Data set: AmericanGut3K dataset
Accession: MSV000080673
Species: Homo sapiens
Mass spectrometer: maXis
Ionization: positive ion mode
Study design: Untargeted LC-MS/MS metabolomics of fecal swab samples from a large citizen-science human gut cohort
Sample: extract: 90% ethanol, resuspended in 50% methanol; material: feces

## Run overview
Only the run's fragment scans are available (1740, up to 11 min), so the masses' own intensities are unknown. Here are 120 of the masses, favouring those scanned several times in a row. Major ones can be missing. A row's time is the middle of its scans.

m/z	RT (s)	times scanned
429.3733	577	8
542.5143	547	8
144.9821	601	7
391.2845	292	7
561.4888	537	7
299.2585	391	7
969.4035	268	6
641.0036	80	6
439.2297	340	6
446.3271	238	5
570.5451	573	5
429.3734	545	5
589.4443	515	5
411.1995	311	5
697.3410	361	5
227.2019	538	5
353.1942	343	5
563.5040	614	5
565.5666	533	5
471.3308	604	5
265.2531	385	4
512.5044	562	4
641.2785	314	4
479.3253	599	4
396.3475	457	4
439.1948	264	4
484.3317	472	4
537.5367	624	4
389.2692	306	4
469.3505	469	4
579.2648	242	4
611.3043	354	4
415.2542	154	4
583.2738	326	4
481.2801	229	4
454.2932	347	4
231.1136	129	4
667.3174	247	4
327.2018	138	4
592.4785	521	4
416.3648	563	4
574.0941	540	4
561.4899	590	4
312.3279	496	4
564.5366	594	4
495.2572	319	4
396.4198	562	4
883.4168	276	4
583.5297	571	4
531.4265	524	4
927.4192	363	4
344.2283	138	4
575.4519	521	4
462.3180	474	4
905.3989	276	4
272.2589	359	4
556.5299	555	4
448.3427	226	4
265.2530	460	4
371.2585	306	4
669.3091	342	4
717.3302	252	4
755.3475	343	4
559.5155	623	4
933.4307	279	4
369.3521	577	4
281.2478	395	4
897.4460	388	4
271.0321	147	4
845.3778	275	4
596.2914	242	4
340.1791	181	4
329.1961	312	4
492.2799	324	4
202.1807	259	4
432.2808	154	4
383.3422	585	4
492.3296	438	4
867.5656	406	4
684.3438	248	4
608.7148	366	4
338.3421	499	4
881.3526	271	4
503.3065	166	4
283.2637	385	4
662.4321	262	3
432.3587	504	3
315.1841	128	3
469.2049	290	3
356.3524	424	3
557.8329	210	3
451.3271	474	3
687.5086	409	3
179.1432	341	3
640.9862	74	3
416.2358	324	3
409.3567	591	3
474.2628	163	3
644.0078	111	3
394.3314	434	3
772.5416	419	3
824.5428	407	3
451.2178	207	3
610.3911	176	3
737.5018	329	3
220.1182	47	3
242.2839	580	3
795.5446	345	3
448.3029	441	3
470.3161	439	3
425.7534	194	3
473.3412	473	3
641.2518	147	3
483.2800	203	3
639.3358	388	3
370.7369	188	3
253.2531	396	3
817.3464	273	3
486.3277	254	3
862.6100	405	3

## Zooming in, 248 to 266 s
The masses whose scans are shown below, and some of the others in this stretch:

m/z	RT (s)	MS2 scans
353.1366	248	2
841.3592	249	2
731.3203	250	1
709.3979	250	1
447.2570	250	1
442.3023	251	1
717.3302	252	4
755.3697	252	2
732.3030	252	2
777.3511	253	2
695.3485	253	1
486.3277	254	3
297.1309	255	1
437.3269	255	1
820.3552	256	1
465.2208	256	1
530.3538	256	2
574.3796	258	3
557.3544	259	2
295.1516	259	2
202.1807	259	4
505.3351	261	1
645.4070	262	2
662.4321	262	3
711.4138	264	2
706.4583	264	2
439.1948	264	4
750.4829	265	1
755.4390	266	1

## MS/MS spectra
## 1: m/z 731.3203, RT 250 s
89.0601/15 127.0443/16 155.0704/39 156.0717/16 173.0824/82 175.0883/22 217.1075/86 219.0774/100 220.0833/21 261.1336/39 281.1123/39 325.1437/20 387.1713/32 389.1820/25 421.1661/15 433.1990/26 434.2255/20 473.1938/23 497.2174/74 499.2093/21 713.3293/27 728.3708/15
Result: Small ions: 173.0824 C9H9N4+, 155.0704 C8H11O3+, 89.0601 C4H9O2+. No confident formula. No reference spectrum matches.

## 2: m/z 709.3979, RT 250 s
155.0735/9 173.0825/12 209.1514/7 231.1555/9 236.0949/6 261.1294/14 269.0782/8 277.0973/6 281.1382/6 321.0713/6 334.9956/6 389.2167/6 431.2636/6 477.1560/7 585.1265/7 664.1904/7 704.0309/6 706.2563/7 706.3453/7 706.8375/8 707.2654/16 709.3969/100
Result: Ion formula probably C32H62NaO15+. Another ion of the same compound would help confirm this.

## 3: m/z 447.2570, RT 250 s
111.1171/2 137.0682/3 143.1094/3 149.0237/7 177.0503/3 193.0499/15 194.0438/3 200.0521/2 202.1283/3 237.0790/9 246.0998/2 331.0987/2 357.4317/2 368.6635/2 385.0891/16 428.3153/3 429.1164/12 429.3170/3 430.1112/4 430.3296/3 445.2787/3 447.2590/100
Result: Ion formula probably C20H40NaO9+. Another ion of the same compound would help confirm this.

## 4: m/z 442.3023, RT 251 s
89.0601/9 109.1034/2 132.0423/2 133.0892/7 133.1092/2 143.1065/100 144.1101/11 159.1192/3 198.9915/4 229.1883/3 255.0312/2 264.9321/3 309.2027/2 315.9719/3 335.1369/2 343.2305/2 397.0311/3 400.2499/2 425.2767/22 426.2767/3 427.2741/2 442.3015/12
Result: Losses from the precursor: NH3 to 425.2767. Small ions: 89.0601 C4H9O2+. Tentative formulas, best first: C20H44NO9+, score 0.44. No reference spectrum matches.

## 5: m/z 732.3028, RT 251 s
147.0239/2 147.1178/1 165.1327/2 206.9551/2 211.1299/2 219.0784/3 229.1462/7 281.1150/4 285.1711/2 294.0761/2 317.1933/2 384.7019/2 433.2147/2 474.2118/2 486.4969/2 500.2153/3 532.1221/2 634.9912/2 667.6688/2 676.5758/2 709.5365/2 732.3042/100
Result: Small ions: 147.1178 C11H15+. No confident formula. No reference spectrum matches.

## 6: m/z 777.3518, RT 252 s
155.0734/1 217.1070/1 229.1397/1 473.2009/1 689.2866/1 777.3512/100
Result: Ion formula C34H58NaO18+; adduct and structure open. Another ion of the same compound would help confirm this.

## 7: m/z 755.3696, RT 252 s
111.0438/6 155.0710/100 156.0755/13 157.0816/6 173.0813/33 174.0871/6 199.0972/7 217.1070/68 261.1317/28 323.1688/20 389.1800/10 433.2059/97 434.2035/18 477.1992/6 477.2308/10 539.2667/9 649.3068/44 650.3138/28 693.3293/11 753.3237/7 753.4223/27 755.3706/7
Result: Ion formula C34H59O18+; adduct and structure open.
Fragment ions:
  111.0438 = C6H7O2+
  155.0710 = C8H11O3+
  173.0813 = C8H13O4+
  199.0972 = C10H15O4+
  217.1070 = C10H17O5+
  389.1800 = C18H29O9+
  433.2059 = C20H33O10+
  477.1992 = C21H33O12+
  649.3068 = C30H49O15+
  650.3138 = C30H50O15+•
  755.3706 = C34H59O18+ precursor

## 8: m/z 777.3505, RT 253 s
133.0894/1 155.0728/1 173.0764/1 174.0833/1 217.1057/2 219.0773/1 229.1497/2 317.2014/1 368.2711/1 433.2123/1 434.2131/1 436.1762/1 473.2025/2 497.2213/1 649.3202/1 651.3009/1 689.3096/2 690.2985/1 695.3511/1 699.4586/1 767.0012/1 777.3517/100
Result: Ion formula C34H58NaO18+; adduct and structure open. Another ion of the same compound would help confirm this.

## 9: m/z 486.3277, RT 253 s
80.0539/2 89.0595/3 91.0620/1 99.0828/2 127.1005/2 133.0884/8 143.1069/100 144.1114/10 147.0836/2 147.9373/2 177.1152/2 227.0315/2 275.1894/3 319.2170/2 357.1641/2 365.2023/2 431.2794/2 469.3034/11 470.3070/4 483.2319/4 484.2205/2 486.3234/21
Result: Ion formula probably C22H48NO10+. Another ion of the same compound would help confirm this.
Fragment ions:
  143.1069 = C8H15O2+
  469.3034 = C22H45O10+ (NH3 lost)
  486.3234 = C22H48NO10+ precursor

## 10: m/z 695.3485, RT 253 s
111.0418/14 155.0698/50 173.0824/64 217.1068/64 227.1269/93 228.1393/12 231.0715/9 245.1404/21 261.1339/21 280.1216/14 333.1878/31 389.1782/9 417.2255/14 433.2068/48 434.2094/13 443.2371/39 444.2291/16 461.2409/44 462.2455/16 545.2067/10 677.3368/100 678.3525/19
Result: Losses from the precursor: H2O to 677.3368. Small ions: 173.0824 C9H9N4+. No confident formula. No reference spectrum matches.

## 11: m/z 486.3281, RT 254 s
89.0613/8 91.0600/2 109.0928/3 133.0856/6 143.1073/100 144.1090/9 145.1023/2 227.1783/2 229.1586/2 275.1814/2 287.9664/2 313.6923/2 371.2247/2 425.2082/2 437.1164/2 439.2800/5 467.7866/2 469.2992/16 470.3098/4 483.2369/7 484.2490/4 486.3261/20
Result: Ion formula probably C22H48NO10+. Another ion of the same compound would help confirm this.
Fragment ions:
  133.0856 = C6H13O3+
  143.1073 = C8H15O2+
  486.3261 = C22H48NO10+ precursor

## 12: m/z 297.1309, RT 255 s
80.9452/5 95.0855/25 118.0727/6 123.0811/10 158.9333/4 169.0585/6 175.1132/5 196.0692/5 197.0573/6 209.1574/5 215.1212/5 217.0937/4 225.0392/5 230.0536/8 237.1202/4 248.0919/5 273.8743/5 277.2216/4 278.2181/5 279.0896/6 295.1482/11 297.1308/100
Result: Ion formula probably C13H22NaO6+. This scan alone may not settle the call.

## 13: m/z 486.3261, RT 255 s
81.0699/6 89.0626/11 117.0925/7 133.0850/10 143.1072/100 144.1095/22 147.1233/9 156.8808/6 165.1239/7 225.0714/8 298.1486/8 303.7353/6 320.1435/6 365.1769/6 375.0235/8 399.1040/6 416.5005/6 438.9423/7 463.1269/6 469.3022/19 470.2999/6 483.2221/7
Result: Likely formula C22H44O10 ([M+NH4]+, ion C22H48NO10+). This scan alone may not settle the call.
Structure candidates for C22H44O10 [M+NH4]+, most likely first:
  CCCCCC(=O)OCCOCCOCCOCCOCCOCCOCCOCCO, p=32%
  not listed, p=68%
Fragment ions:
  81.0699 = C6H9+
  143.1072 = C8H15O2+
  469.3022 = C22H45O10+ (NH3 lost)

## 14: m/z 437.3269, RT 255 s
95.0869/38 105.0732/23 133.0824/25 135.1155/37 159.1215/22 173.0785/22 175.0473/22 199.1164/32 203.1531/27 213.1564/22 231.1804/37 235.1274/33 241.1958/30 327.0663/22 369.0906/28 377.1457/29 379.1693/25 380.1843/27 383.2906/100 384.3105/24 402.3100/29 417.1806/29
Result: Ion formula C26H45O5+; adduct and structure open. This scan alone may not settle the call. Much of the strong signal is not assigned to this ion.

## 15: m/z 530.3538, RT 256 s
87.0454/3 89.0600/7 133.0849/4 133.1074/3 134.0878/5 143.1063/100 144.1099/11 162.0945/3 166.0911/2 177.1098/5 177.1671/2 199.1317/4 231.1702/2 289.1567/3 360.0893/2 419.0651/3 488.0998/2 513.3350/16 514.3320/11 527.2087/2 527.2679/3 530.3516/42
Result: Likely formula C24H48O11 ([M+NH4]+, ion C24H52NO11+). Class: Fatty Acyls. This scan alone may not settle the call.
Structure candidates for C24H48O11 [M+NH4]+, most likely first:
  CCCCCC(=O)OCCOCCOCCOCCOCCOCCOCCOCCOCCO, p=39%
  CCC(C)CC(=O)OCCOCCOCCOCCOCCOCCOCCOCCOCCO (in silico), p=6%
  not listed, p=55%
Fragment ions:
  89.0600 = C4H9O2+
  143.1063 = C8H15O2+
  530.3516 = C24H52NO11+ precursor

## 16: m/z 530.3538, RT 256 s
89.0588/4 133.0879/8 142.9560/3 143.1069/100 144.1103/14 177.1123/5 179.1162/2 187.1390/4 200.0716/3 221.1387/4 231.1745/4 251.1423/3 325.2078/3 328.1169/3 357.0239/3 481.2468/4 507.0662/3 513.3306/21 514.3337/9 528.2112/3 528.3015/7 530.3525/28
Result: Likely formula C24H48O11 ([M+NH4]+, ion C24H52NO11+). Class: Fatty Acyls. This scan alone may not settle the call.
Structure candidates for C24H48O11 [M+NH4]+, most likely first:
  CCCCCC(=O)OCCOCCOCCOCCOCCOCCOCCOCCOCCO, p=39%
  CCC(C)CC(=O)OCCOCCOCCOCCOCCOCCOCCOCCOCCO (in silico), p=6%
  not listed, p=55%
Fragment ions:
  143.1069 = C8H15O2+
  177.1123 = C8H17O4+
  231.1745 = C16H23O+
  530.3525 = C24H52NO11+ precursor

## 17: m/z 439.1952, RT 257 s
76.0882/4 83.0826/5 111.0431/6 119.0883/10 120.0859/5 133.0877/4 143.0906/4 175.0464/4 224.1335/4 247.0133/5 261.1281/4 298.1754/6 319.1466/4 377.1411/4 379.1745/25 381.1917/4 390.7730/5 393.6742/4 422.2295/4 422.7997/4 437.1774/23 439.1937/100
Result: Ion formula probably C20H32NaO9+. This scan alone may not settle the call.

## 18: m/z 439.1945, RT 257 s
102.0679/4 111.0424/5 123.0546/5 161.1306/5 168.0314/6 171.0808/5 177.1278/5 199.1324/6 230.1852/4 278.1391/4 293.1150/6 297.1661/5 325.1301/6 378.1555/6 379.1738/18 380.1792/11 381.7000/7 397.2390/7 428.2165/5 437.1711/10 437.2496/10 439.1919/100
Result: Losses from the precursor: C2H4O2 to 379.1738. No confident formula. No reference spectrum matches.

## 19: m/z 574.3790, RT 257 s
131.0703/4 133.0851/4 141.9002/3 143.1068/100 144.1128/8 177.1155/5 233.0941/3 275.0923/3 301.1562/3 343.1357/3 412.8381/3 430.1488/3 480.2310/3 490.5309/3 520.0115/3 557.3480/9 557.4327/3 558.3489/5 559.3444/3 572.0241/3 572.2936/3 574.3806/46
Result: Ion formula probably C26H56NO12+.
Fragment ions:
  143.1068 = C8H15O2+
  574.3806 = C26H56NO12+ precursor

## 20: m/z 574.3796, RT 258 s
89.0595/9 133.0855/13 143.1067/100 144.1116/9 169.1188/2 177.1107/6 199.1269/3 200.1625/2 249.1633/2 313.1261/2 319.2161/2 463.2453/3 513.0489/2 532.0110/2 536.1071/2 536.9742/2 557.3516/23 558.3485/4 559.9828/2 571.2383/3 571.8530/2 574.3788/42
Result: Tentatively CCCCCC(=O)OCCOCCOCCOCCOCCOCCOCCOCCOCCOCCO (C26H52O12, [M+NH4]+). Class: Fatty Acyls.
Structure candidates for C26H52O12 [M+NH4]+, most likely first:
  CCCCCC(=O)OCCOCCOCCOCCOCCOCCOCCOCCOCCOCCO, p=68%
  CCC(C)(C)C(=O)OCCOCCOCCOCCOCCOCCOCCOCCOCCOCCO, p=4%
  not listed, p=28%
Fragment ions:
  89.0595 = C4H9O2+
  133.0855 = C6H13O3+
  143.1067 = C8H15O2+
  558.3485 = C25H52NO12+ (CH4 lost)
  574.3788 = C26H56NO12+ precursor

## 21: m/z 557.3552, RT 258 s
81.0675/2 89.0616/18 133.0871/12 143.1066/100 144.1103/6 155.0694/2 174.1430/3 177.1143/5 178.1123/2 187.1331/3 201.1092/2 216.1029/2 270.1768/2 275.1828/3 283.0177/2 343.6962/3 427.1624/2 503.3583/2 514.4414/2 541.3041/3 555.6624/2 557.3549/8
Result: Elutes with scan 20, and the two masses fit one molecule, C26H52O12, as [M+NH4]+ there and [M+H]+ here. So this ion is probably C26H53O12+.
Structure candidates for C26H52O12 [M+H]+, most likely first:
  CCC(C)(C)C(=O)OCCOCCOCCOCCOCCOCCOCCOCCOCCOCCO, p=11%
  CCCCCC(=O)OCCOCCOCCOCCOCCOCCOCCOCCOCCOCCO, p=3%
  not listed, p=86%
Fragment ions:
  133.0871 = C6H13O3+
  143.1066 = C8H15O2+
  557.3549 = C26H53O12+ precursor

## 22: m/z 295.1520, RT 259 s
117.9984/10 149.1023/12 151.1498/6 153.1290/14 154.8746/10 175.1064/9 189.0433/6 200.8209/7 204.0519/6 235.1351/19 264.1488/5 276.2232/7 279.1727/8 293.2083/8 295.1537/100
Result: Ion formula probably C14H24NaO5+. This scan alone may not settle the call.

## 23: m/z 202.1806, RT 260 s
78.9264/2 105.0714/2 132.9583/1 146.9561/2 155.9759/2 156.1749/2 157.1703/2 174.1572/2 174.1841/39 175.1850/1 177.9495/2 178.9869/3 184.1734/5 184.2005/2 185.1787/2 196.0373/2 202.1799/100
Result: Ion formula C11H24NO2+; adduct and structure open. This scan alone may not settle the call.

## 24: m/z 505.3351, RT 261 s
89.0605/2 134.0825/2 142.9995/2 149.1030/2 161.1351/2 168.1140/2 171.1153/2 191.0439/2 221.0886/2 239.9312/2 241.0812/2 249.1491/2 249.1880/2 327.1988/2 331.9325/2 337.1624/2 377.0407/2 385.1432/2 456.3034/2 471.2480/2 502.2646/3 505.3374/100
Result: Ion formula probably C26H49O9+. This scan alone may not settle the call.

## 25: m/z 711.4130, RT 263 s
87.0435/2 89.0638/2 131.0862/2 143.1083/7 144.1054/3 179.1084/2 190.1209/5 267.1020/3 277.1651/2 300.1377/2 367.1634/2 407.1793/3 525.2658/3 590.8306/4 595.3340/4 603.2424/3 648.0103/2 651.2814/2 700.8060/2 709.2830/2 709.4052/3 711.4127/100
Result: Ion formula probably C32H64NaO15+. Another ion of the same compound would help confirm this.

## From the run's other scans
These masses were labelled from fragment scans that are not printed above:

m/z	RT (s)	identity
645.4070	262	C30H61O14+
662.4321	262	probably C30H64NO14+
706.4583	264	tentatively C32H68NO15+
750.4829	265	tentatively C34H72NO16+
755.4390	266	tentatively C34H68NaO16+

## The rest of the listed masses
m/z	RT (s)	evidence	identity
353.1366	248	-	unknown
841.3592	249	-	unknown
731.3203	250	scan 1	unknown
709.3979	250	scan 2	tentatively C32H62NaO15+
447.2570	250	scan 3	tentatively C20H40NaO9+
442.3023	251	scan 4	unknown
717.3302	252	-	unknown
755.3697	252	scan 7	C34H59O18+
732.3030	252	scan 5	unknown
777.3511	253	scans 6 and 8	probably C34H58NaO18+
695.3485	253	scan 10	unknown
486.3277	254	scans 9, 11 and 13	probably C22H44O10 [M+NH4]+
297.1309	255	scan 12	tentatively C13H22NaO6+
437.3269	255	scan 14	probably C26H45O5+ (the spectrum may be mixed)
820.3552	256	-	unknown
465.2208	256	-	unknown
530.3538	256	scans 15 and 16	probably C24H48O11 [M+NH4]+
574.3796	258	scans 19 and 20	tentatively CCCCCC(=O)OCCOCCOCCOCCOCCOCCOCCOCCOCCOCCO, C26H52O12 [M+NH4]+, usually a lab contaminant
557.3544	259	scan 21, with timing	probably [M+H]+ of the molecule that gives 574.3796 (tentatively CCCCCC(=O)OCCOCCOCCOCCOCCOCCOCCOCCOCCOCCO), usually a lab contaminant
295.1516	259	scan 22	tentatively C14H24NaO5+
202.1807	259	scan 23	probably C11H24NO2+
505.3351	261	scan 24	tentatively C26H49O9+
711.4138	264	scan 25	tentatively C32H64NaO15+
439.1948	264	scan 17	tentatively C20H32NaO9+

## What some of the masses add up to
- At 258 s, 2 masses probably come from one molecule, tentatively CCCCCC(=O)OCCOCCOCCOCCOCCOCCOCCOCCOCCOCCO (C26H52O12), usually a lab contaminant: 574.3796 [M+NH4]+ and 557.3544 [M+H]+.